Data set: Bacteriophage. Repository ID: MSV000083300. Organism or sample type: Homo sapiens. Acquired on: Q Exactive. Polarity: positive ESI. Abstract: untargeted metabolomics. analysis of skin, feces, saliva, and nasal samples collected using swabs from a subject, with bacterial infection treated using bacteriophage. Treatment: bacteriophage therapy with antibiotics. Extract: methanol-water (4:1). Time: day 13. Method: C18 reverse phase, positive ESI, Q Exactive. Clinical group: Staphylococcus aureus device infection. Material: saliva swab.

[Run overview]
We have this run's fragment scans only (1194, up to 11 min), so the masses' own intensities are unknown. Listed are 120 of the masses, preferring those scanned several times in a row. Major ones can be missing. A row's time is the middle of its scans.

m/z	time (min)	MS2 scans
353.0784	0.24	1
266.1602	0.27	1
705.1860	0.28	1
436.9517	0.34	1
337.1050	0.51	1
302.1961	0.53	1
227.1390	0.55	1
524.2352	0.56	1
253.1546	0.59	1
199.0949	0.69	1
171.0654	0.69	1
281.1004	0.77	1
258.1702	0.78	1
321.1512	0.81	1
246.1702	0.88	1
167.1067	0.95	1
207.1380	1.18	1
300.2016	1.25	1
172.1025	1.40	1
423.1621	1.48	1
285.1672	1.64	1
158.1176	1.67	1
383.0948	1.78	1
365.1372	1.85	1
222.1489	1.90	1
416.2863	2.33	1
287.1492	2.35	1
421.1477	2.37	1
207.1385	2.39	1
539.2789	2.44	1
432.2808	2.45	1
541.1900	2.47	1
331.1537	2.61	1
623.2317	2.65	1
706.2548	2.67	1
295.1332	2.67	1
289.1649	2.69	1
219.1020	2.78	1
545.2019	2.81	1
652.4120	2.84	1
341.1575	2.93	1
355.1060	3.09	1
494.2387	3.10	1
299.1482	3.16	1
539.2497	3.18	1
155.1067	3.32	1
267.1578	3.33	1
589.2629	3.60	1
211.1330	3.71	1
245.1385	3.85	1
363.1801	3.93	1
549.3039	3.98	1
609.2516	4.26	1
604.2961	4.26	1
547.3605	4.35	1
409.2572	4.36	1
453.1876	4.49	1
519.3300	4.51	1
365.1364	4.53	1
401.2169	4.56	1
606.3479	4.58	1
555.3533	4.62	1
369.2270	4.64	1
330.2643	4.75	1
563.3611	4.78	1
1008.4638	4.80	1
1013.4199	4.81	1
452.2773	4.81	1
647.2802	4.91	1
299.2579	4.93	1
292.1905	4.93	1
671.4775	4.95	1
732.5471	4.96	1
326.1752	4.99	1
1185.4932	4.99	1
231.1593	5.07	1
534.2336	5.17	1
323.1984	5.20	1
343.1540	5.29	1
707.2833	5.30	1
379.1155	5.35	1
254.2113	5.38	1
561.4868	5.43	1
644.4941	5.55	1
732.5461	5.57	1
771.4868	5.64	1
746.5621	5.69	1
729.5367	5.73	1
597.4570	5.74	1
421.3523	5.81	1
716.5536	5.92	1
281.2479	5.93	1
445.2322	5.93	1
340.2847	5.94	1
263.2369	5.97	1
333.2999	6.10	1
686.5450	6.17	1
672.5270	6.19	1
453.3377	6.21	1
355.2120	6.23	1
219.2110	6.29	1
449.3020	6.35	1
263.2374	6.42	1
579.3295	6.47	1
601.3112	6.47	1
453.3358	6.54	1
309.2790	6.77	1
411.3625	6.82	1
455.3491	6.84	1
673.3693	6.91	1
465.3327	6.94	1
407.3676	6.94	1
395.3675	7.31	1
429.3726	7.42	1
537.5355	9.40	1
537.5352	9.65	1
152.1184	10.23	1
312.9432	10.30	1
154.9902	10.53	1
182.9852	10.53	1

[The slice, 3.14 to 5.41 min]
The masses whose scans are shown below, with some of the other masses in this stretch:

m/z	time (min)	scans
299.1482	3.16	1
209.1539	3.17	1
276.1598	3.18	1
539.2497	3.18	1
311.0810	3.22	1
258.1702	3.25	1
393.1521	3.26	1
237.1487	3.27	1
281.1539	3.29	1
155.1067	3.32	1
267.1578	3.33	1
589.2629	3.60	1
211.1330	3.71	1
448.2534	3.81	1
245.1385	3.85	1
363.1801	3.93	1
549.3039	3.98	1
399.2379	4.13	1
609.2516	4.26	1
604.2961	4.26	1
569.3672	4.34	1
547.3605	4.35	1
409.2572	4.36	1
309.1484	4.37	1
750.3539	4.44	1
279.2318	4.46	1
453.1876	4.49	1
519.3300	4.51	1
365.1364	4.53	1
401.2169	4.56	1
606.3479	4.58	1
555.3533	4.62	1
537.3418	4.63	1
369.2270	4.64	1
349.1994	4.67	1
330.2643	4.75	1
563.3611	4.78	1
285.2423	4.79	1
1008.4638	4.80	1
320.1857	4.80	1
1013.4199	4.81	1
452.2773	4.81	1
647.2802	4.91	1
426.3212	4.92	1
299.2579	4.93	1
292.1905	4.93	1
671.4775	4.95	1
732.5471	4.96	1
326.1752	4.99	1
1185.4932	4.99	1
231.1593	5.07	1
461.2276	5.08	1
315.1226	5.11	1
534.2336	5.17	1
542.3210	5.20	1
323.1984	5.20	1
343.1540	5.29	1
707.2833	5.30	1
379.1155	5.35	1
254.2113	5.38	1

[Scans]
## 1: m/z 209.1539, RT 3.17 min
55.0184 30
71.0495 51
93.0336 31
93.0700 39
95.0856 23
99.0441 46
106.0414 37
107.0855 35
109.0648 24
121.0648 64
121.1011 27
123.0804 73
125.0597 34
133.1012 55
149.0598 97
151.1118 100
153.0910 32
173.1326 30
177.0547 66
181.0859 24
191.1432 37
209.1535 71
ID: Composition C13H21O2+; not identified further.
Peak formulas, by exact mass:
  209.1535 C13H21O2+ (precursor)
  191.1432 C13H19O+ loss of H2O
  173.1326 C13H17+ loss of 2 H2O
  153.0910 C9H13O2+ loss of C4H8
  151.1118 C10H15O+ loss of C3H6O
  133.1012 C10H13+ loss of C3H8O2
  125.0597 C7H9O2+ loss of C6H12
  123.0804 C8H11O+ loss of C5H10O
  121.1011 C9H13+ loss of C4H8O2
  121.0648 C8H9O+ loss of C5H12O
  109.0648 C7H9O+
  107.0855 C8H11+
  106.0414 C7H6O+•
  99.0441 C5H7O2+
  95.0856 C7H11+
  93.0700 C7H9+
  93.0336 C6H5O+
  71.0495 C4H7O+
  55.0184 C3H3O+

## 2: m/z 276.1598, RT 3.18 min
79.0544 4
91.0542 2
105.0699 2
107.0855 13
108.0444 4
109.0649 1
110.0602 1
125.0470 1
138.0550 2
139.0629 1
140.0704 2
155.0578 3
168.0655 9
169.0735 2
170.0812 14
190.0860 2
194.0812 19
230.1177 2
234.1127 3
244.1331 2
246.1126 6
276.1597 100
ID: Composition C16H22NO3+; not identified further.
Peak formulas, by exact mass:
  276.1597 C16H22NO3+ (precursor)
  246.1126 C14H16NO3+ loss of C2H6
  244.1331 C15H18NO2+ loss of CH4O
  234.1127 C13H16NO3+ loss of C3H6
  230.1177 C14H16NO2+ loss of C2H6O
  194.0812 C10H12NO3+ loss of C6H10
  190.0860 C11H12NO2+ loss of C5H10O
  170.0812 C8H12NO3+
  168.0655 C8H10NO3+
  155.0578 C7H9NO3+•
  140.0704 C7H10NO2+
  138.0550 C7H8NO2+
  110.0602 C6H8NO+
  109.0649 C7H9O+
  108.0444 C6H6NO+
  107.0855 C8H11+
  105.0699 C8H9+
  91.0542 C7H7+
  79.0544 C6H7+

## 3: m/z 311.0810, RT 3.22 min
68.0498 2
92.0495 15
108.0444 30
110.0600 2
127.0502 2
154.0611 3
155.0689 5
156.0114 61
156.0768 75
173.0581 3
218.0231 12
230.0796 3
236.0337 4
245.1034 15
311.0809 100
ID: Level 2: Sulfadimethoxine | C12H14N4O4S | [M+H]+ | COc1cc(NS(=O)(=O)c2ccc(N)cc2)nc(OC)n1 Alternative with the same formula: Sulfadoxine (COc1ncnc(NS(=O)(=O)c2ccc(N)cc2)c1OC). (Benzenoids > Benzene and substituted derivatives).
Peak formulas, by exact mass:
  311.0809 C12H15N4O4S+ (precursor)
  245.1034 C12H13N4O2+ loss of H2O2S
  218.0231 C6H8N3O4S+ loss of C6H7N
  156.0768 C6H10N3O2+
  156.0114 C6H6NO2S+
  154.0611 C6H8N3O2+
  127.0502 C5H7N2O2+
  110.0600 C6H8NO+
  108.0444 C6H6NO+
  92.0495 C6H6N+

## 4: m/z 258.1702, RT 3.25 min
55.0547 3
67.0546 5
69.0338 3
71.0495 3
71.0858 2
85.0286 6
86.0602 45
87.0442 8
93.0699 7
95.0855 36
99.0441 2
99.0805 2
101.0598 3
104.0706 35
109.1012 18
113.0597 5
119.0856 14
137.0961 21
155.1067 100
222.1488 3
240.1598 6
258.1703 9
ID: Ion C13H24NO4+, likely [M+H]+ of C13H23NO4; structure open.
Peak formulas, by exact mass:
  258.1703 C13H24NO4+ (precursor)
  240.1598 C13H22NO3+ loss of H2O
  155.1067 C9H15O2+
  137.0961 C9H13O+
  119.0856 C9H11+
  113.0597 C6H9O2+
  109.1012 C8H13+
  104.0706 C4H10NO2+
  95.0855 C7H11+
  93.0699 C7H9+
  87.0442 C4H7O2+
  86.0602 C4H8NO+
  85.0286 C4H5O2+
  67.0546 C5H7+

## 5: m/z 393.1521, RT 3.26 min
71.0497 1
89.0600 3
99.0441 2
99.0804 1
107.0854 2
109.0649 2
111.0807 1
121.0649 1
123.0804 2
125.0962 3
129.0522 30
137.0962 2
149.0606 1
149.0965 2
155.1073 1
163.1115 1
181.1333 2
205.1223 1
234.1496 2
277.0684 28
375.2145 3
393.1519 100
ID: Ion C18H26NaO8+, likely [M+Na]+ of C18H26O8; structure open. Likely class: Benzene and substituted derivatives.
Candidates for C18H26O8 [M+Na]+, with the chance of each:
  CCOCCOCCOC(=O)c1ccccc1C(=O)OCCOCCO (in silico) 0.18
  none of these 0.82
Peak formulas, by exact mass:
  393.1519 C18H26NaO8+ (precursor)
  277.0684 C12H14NaO6+
  205.1223 C13H17O2+
  163.1115 C11H15O+
  155.1073 C9H15O2+
  149.0965 C10H13O+
  149.0606 C9H9O2+
  137.0962 C9H13O+
  129.0522 C4H10NaO3+
  125.0962 C8H13O+
  123.0804 C8H11O+
  121.0649 C8H9O+
  111.0807 C7H11O+
  109.0649 C7H9O+
  107.0854 C8H11+
  99.0804 C6H11O+
  99.0441 C5H7O2+
  89.0600 C4H9O2+
  71.0497 C4H7O+

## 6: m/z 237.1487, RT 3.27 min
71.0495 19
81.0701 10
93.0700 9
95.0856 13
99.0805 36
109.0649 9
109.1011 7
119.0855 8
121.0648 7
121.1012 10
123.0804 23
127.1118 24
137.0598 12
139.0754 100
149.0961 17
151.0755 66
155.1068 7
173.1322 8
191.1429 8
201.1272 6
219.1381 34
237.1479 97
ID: Composition C14H21O3+; not identified further.
Peak formulas, by exact mass:
  237.1479 C14H21O3+ (precursor)
  219.1381 C14H19O2+ loss of H2O
  201.1272 C14H17O+ loss of 2 H2O
  191.1429 C13H19O+ loss of CH2O2
  173.1322 C13H17+ loss of CH2O2 + H2O
  155.1068 C9H15O2+ loss of C5H6O
  151.0755 C9H11O2+ loss of C5H10O
  149.0961 C10H13O+ loss of C4H8O2
  139.0754 C8H11O2+ loss of C6H10O
  137.0598 C8H9O2+
  127.1118 C8H15O+
  123.0804 C8H11O+
  121.1012 C9H13+
  121.0648 C8H9O+
  119.0855 C9H11+
  109.1011 C8H13+
  109.0649 C7H9O+
  99.0805 C6H11O+
  95.0856 C7H11+
  93.0700 C7H9+
  81.0701 C6H9+
  71.0495 C4H7O+

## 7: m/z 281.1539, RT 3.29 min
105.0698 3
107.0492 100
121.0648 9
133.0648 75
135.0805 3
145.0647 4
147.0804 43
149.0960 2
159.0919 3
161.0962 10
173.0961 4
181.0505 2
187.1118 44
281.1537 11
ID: Composition C19H21O2+; not identified further.
Peak formulas, by exact mass:
  281.1537 C19H21O2+ (precursor)
  187.1118 C13H15O+ loss of C6H6O
  161.0962 C11H13O+
  147.0804 C10H11O+
  145.0647 C10H9O+
  133.0648 C9H9O+
  121.0648 C8H9O+
  107.0492 C7H7O+

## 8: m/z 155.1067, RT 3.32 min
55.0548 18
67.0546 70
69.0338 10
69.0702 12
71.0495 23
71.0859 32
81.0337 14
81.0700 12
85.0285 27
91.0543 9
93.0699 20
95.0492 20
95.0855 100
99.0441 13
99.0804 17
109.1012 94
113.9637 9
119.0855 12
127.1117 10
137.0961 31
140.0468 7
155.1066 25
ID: Composition C9H15O2+; not identified further.
Candidates, with the chance of each:
  5-pentyl-3H-furan-2-one, CCCCCC1=CCC(=O)O1 as [M+H]+ 0.10
  4-oxononanoic acid, CCCCCC(=O)CCC(=O)O as [M+H-H2O]+ 0.06
  none of these 0.84
Peak formulas, by exact mass:
  155.1066 C9H15O2+ (precursor)
  137.0961 C9H13O+ loss of H2O
  127.1117 C8H15O+ loss of CO
  119.0855 C9H11+ loss of 2 H2O
  109.1012 C8H13+ loss of CH2O2
  99.0804 C6H11O+ loss of C3H4O
  99.0441 C5H7O2+ loss of C4H8
  95.0855 C7H11+ loss of C2H4O2
  95.0492 C6H7O+ loss of C3H8O
  93.0699 C7H9+ loss of C2H6O2
  91.0543 C7H7+
  85.0285 C4H5O2+ loss of C5H10
  81.0700 C6H9+ loss of C3H6O2
  81.0337 C5H5O+ loss of C4H10O
  71.0859 C5H11+ loss of C4H4O2
  71.0495 C4H7O+ loss of C5H8O
  69.0702 C5H9+ loss of C4H6O2
  69.0338 C4H5O+ loss of C5H10O
  67.0546 C5H7+ loss of C4H8O2
  55.0548 C4H7+

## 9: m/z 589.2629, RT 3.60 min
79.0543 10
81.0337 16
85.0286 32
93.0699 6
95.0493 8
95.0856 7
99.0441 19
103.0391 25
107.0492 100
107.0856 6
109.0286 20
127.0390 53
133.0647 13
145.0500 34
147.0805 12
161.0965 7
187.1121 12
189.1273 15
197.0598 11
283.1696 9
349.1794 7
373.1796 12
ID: By mass alone: 145.0500 C6H9O4+, 127.0390 C6H7O3+, 109.0286 C6H5O2+, 107.0856 C8H11+, 107.0492 C7H7O+, 103.0391 C4H7O3+, 99.0441 C5H7O2+, 95.0856 C7H11+, 95.0493 C6H7O+, 93.0699 C7H9+, 85.0286 C4H5O2+, 81.0337 C5H5O+, 79.0543 C6H7+. Ranked ion formulas (unconfirmed): C31H41O11+, score 0.14. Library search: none.

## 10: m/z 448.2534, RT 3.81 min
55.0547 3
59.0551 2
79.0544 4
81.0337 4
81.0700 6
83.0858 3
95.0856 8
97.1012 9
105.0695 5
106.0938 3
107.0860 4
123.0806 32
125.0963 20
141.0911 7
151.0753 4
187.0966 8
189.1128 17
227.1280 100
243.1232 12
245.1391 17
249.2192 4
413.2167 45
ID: Best ion formula, uncertain: C21H38NO9+.
Peak formulas, by exact mass:
  413.2167 C21H33O8+ loss of H2O + NH3
  245.1391 C12H21O5+
  243.1232 C12H19O5+
  227.1280 C12H19O4+
  189.1128 C9H17O4+
  187.0966 C9H15O4+
  151.0753 C9H11O2+
  141.0911 C8H13O2+
  125.0963 C8H13O+
  123.0806 C8H11O+
  105.0695 C8H9+
  97.1012 C7H13+
  95.0856 C7H11+
  81.0700 C6H9+
  81.0337 C5H5O+
  79.0544 C6H7+

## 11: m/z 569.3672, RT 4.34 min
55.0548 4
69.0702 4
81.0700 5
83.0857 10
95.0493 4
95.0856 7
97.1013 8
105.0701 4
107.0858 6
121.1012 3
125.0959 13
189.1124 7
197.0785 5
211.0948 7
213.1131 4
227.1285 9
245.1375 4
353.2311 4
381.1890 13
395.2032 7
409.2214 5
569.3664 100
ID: By mass alone: 125.0959 C8H13O+, 121.1012 C9H13+, 107.0858 C8H11+, 105.0701 C8H9+, 97.1013 C7H13+, 95.0856 C7H11+, 95.0493 C6H7O+, 83.0857 C6H11+, 81.0700 C6H9+, 69.0702 C5H9+, 55.0548 C4H7+. No formula scored well. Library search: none.

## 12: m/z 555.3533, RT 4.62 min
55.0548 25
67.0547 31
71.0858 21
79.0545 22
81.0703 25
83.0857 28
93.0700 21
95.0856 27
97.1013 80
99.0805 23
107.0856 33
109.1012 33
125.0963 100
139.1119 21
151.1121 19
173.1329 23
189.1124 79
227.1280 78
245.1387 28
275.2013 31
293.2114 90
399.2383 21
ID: Best ion formula, uncertain: C30H51O9+.
Peak formulas, by exact mass:
  399.2383 C21H35O7+
  293.2114 C18H29O3+
  275.2013 C18H27O2+
  245.1387 C12H21O5+
  227.1280 C12H19O4+
  189.1124 C9H17O4+
  173.1329 C13H17+
  151.1121 C10H15O+
  139.1119 C9H15O+
  125.0963 C8H13O+
  109.1012 C8H13+
  107.0856 C8H11+
  99.0805 C6H11O+
  97.1013 C7H13+
  95.0856 C7H11+
  93.0700 C7H9+
  83.0857 C6H11+
  81.0703 C6H9+
  79.0545 C6H7+
  71.0858 C5H11+
  67.0547 C5H7+
  55.0548 C4H7+

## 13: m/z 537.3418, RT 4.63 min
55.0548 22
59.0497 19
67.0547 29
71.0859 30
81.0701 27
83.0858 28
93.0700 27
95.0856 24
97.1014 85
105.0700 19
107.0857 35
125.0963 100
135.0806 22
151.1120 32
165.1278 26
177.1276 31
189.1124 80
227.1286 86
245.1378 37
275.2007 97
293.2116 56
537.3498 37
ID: Best ion formula, uncertain: C30H49O8+. This ion alone may not settle the call.
Peak formulas, by exact mass:
  293.2116 C18H29O3+
  275.2007 C18H27O2+
  245.1378 C12H21O5+
  227.1286 C12H19O4+
  189.1124 C9H17O4+
  177.1276 C12H17O+
  165.1278 C11H17O+
  151.1120 C10H15O+
  135.0806 C9H11O+
  125.0963 C8H13O+
  107.0857 C8H11+
  105.0700 C8H9+
  97.1014 C7H13+
  95.0856 C7H11+
  93.0700 C7H9+
  83.0858 C6H11+
  81.0701 C6H9+
  71.0859 C5H11+
  67.0547 C5H7+
  59.0497 C3H7O+
  55.0548 C4H7+

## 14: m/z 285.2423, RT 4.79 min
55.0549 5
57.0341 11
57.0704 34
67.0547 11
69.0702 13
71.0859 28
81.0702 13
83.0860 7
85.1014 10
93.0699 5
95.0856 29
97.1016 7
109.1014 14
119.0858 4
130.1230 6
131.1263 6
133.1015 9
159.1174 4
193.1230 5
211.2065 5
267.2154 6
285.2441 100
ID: Composition C17H33O3+; not identified further. Likely class: Glycerolipids.
Peak formulas, by exact mass:
  285.2441 C17H33O3+ (precursor)
  211.2065 C14H27O+ loss of C3H6O2
  133.1015 C10H13+
  119.0858 C9H11+
  109.1014 C8H13+
  97.1016 C7H13+
  95.0856 C7H11+
  93.0699 C7H9+
  85.1014 C6H13+
  83.0860 C6H11+
  81.0702 C6H9+
  71.0859 C5H11+
  69.0702 C5H9+
  67.0547 C5H7+
  57.0704 C4H9+
  57.0341 C3H5O+
  55.0549 C4H7+

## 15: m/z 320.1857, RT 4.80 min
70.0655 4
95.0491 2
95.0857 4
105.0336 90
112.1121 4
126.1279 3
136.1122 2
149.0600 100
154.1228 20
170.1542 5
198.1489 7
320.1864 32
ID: Composition C18H26NO4+; not identified further. Likely class: Benzene and substituted derivatives.
Peak formulas, by exact mass:
  320.1864 C18H26NO4+ (precursor)
  198.1489 C11H20NO2+
  170.1542 C10H20NO+
  154.1228 C9H16NO+
  149.0600 C9H9O2+
  112.1121 C7H14N+
  105.0336 C7H5O+

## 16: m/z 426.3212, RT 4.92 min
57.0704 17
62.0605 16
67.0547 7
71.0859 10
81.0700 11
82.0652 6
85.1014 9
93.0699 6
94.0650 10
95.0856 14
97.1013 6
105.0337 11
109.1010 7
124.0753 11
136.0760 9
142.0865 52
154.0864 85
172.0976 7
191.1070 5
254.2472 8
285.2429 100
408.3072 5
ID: Best ion formula, uncertain: C24H44NO5+.
Peak formulas, by exact mass:
  285.2429 C17H33O3+
  254.2472 C16H32NO+
  191.1070 C12H15O2+
  172.0976 C8H14NO3+
  154.0864 C8H12NO2+
  142.0865 C7H12NO2+
  136.0760 C8H10NO+
  124.0753 C7H10NO+
  109.1010 C8H13+
  105.0337 C7H5O+
  97.1013 C7H13+
  95.0856 C7H11+
  94.0650 C6H8N+
  93.0699 C7H9+
  85.1014 C6H13+
  82.0652 C5H8N+
  81.0700 C6H9+
  71.0859 C5H11+
  67.0547 C5H7+
  62.0605 C2H8NO+
  57.0704 C4H9+

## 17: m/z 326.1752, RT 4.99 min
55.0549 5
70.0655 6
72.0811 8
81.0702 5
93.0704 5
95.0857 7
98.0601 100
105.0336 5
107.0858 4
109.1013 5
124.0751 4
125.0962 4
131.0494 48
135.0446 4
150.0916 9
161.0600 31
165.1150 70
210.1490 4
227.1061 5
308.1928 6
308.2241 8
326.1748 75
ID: Composition C20H24NO3+; not identified further. Likely class: Benzodioxoles.
Peak formulas, by exact mass:
  326.1748 C20H24NO3+ (precursor)
  227.1061 C15H15O2+ loss of C5H9NO
  165.1150 C10H15NO+•
  161.0600 C10H9O2+
  150.0916 C9H12NO+
  135.0446 C8H7O2+
  131.0494 C9H7O+
  124.0751 C7H10NO+
  109.1013 C8H13+
  105.0336 C7H5O+
  98.0601 C5H8NO+
  95.0857 C7H11+
  93.0704 C7H9+
  81.0702 C6H9+
  72.0811 C4H10N+
  70.0655 C4H8N+
  55.0549 C4H7+

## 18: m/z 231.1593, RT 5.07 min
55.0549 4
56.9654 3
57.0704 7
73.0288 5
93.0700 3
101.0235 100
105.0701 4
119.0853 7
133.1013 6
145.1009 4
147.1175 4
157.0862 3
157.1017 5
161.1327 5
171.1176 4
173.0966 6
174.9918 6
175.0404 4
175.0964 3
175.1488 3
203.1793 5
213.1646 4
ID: Tentatively Dibutyl succinate, CCCCOC(=O)CCC(=O)OCCCC (C12H22O4, [M+H]+). Likely class: Fatty Acyls.
Candidates for C12H22O4 [M+H]+, with the chance of each:
  Dibutyl succinate, CCCCOC(=O)CCC(=O)OCCCC 0.56
  bis(2-methylpropyl) 2-methylpropanedioate, CC(C)COC(=O)C(C)C(=O)OCC(C)C 0.04
  none of these 0.40
Peak formulas, by exact mass:
  147.1175 C11H15+
  133.1013 C10H13+
  119.0853 C9H11+
  105.0701 C8H9+
  101.0235 C4H5O3+
  73.0288 C3H5O2+
  57.0704 C4H9+
  55.0549 C4H7+

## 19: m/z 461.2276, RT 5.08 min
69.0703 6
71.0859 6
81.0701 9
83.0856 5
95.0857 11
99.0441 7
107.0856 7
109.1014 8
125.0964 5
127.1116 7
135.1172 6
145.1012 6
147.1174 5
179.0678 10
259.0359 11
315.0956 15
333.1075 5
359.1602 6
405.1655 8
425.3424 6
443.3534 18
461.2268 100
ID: Ion C20H39NaO8P+, likely [M+Na]+ of C20H39O8P; structure open. This ion alone may not settle the call.
Peak formulas, by exact mass:
  461.2268 C20H39NaO8P+ (precursor)
  405.1655 C16H31NaO8P+ loss of C4H8
  359.1602 C15H29NaO6P+
  333.1075 C12H23NaO7P+
  179.0678 C8H12NaO3+
  147.1174 C11H15+
  145.1012 C11H13+
  135.1172 C10H15+
  127.1116 C8H15O+
  125.0964 C8H13O+
  109.1014 C8H13+
  107.0856 C8H11+
  99.0441 C5H7O2+
  95.0857 C7H11+
  83.0856 C6H11+
  81.0701 C6H9+
  71.0859 C5H11+
  69.0703 C5H9+

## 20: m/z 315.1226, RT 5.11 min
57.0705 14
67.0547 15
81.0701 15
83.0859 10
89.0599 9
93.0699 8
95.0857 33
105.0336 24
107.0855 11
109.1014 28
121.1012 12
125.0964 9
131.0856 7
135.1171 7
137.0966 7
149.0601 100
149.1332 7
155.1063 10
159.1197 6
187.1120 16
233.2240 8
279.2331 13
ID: Tentatively Diethylene glycol dibenzoate, O=C(OCCOCCOC(=O)c1ccccc1)c1ccccc1 (C18H18O5, [M+H]+).
Candidates for C18H18O5 [M+H]+, with the chance of each:
  Diethylene glycol dibenzoate, O=C(OCCOCCOC(=O)c1ccccc1)c1ccccc1 0.63
  none of these 0.37
Peak formulas, by exact mass:
  187.1120 C13H15O+
  149.0601 C9H9O2+
  137.0966 C9H13O+
  135.1171 C10H15+
  131.0856 C10H11+
  125.0964 C8H13O+
  121.1012 C9H13+
  109.1014 C8H13+
  107.0855 C8H11+
  105.0336 C7H5O+
  95.0857 C7H11+
  93.0699 C7H9+
  83.0859 C6H11+
  81.0701 C6H9+
  67.0547 C5H7+
  57.0705 C4H9+

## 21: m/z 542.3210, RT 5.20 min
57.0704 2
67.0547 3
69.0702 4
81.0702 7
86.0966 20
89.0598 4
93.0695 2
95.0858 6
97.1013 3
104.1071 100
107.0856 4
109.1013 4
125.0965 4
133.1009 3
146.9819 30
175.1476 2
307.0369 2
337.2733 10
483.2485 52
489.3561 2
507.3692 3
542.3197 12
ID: Ion C26H50NNaO7P+, likely [M+Na]+ of C26H50NO7P; structure open. Likely class: Glycerophospholipids.
Peak formulas, by exact mass:
  542.3197 C26H50NNaO7P+ (precursor)
  483.2485 C23H41NaO7P+ loss of C3H9N
  337.2733 C21H37O3+
  146.9819 C2H5NaO4P+
  109.1013 C8H13+
  104.1071 C5H14NO+
  95.0858 C7H11+
  86.0966 C5H12N+
  81.0702 C6H9+

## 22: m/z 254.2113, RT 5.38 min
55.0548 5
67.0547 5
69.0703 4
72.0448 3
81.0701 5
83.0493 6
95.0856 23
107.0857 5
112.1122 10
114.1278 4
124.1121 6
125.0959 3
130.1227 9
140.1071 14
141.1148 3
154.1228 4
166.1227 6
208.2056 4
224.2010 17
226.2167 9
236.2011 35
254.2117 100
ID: Composition C15H28NO2+; not identified further.
Peak formulas, by exact mass:
  254.2117 C15H28NO2+ (precursor)
  236.2011 C15H26NO+ loss of H2O
  226.2167 C14H28NO+ loss of CO
  224.2010 C14H26NO+ loss of CH2O
  208.2056 C14H26N+ loss of CH2O2
  166.1227 C10H16NO+ loss of C5H12O
  154.1228 C9H16NO+
  140.1071 C8H14NO+
  130.1227 C7H16NO+
  125.0959 C8H13O+
  124.1121 C8H14N+
  114.1278 C7H16N+
  112.1122 C7H14N+
  107.0857 C8H11+
  95.0856 C7H11+
  83.0493 C5H7O+
  81.0701 C6H9+
  72.0448 C3H6NO+
  69.0703 C5H9+
  67.0547 C5H7+
  55.0548 C4H7+

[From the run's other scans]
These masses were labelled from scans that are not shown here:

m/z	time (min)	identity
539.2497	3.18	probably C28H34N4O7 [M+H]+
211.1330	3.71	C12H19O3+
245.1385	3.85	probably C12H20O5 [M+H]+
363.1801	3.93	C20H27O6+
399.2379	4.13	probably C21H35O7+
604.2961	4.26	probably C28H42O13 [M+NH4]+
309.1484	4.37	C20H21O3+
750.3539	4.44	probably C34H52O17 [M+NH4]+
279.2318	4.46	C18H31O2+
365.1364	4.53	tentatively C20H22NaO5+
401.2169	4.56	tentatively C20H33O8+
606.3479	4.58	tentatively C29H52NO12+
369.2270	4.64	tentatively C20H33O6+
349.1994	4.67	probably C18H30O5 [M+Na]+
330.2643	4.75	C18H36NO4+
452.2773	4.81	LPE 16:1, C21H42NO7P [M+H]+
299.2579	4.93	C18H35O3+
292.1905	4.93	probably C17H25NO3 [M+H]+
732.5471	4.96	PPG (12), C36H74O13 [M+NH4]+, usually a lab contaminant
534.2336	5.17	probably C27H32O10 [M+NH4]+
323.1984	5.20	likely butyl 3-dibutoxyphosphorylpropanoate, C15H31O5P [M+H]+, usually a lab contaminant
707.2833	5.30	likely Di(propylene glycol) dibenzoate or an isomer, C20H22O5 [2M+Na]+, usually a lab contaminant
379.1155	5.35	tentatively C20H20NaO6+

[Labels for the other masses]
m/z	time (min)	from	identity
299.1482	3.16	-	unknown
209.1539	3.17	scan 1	C13H21O2+
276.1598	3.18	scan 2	C16H22NO3+
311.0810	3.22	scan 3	putatively Sulfadimethoxine or an isomer, C12H14N4O4S [M+H]+, often an added standard
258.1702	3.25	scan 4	probably C13H23NO4 [M+H]+
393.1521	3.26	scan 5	probably C18H26O8 [M+Na]+
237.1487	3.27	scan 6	C14H21O3+
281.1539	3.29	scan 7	C19H21O2+
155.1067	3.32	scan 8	C9H15O2+
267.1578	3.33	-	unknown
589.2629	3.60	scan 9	unknown
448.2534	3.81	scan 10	tentatively C21H38NO9+
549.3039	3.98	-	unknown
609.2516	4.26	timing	probably [M+Na]+ of the molecule that gives 604.2961 (C28H42O13)
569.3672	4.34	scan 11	unknown
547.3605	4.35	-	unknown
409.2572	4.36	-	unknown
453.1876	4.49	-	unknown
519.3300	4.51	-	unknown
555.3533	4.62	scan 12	tentatively C30H51O9+
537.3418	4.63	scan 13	tentatively C30H49O8+
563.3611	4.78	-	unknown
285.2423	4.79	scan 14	C17H33O3+
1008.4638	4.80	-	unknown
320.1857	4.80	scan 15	C18H26NO4+
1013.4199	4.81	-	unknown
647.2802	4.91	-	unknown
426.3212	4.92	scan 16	tentatively C24H44NO5+
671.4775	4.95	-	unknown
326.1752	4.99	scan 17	C20H24NO3+
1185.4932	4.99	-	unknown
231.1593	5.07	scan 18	tentatively Dibutyl succinate, C12H22O4 [M+H]+, usually a lab contaminant
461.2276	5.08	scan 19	probably C20H39O8P [M+Na]+
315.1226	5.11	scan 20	tentatively Diethylene glycol dibenzoate, C18H18O5 [M+H]+, usually a lab contaminant
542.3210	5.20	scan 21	probably C26H50NO7P [M+Na]+
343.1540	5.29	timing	probably [M+H]+ of the molecule that gives 707.2833 (likely Di(propylene glycol) dibenzoate or an isomer), usually a lab contaminant
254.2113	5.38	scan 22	C15H28NO2+

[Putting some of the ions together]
- At 4.26 min, 2 masses probably come from one molecule, C28H42O13: 604.2961 [M+NH4]+ and 609.2516 [M+Na]+.
- At 5.30 min, 2 masses probably come from one molecule, likely Di(propylene glycol) dibenzoate or an isomer (C20H22O5), usually a lab contaminant: 707.2833 [2M+Na]+ and 343.1540 [M+H]+.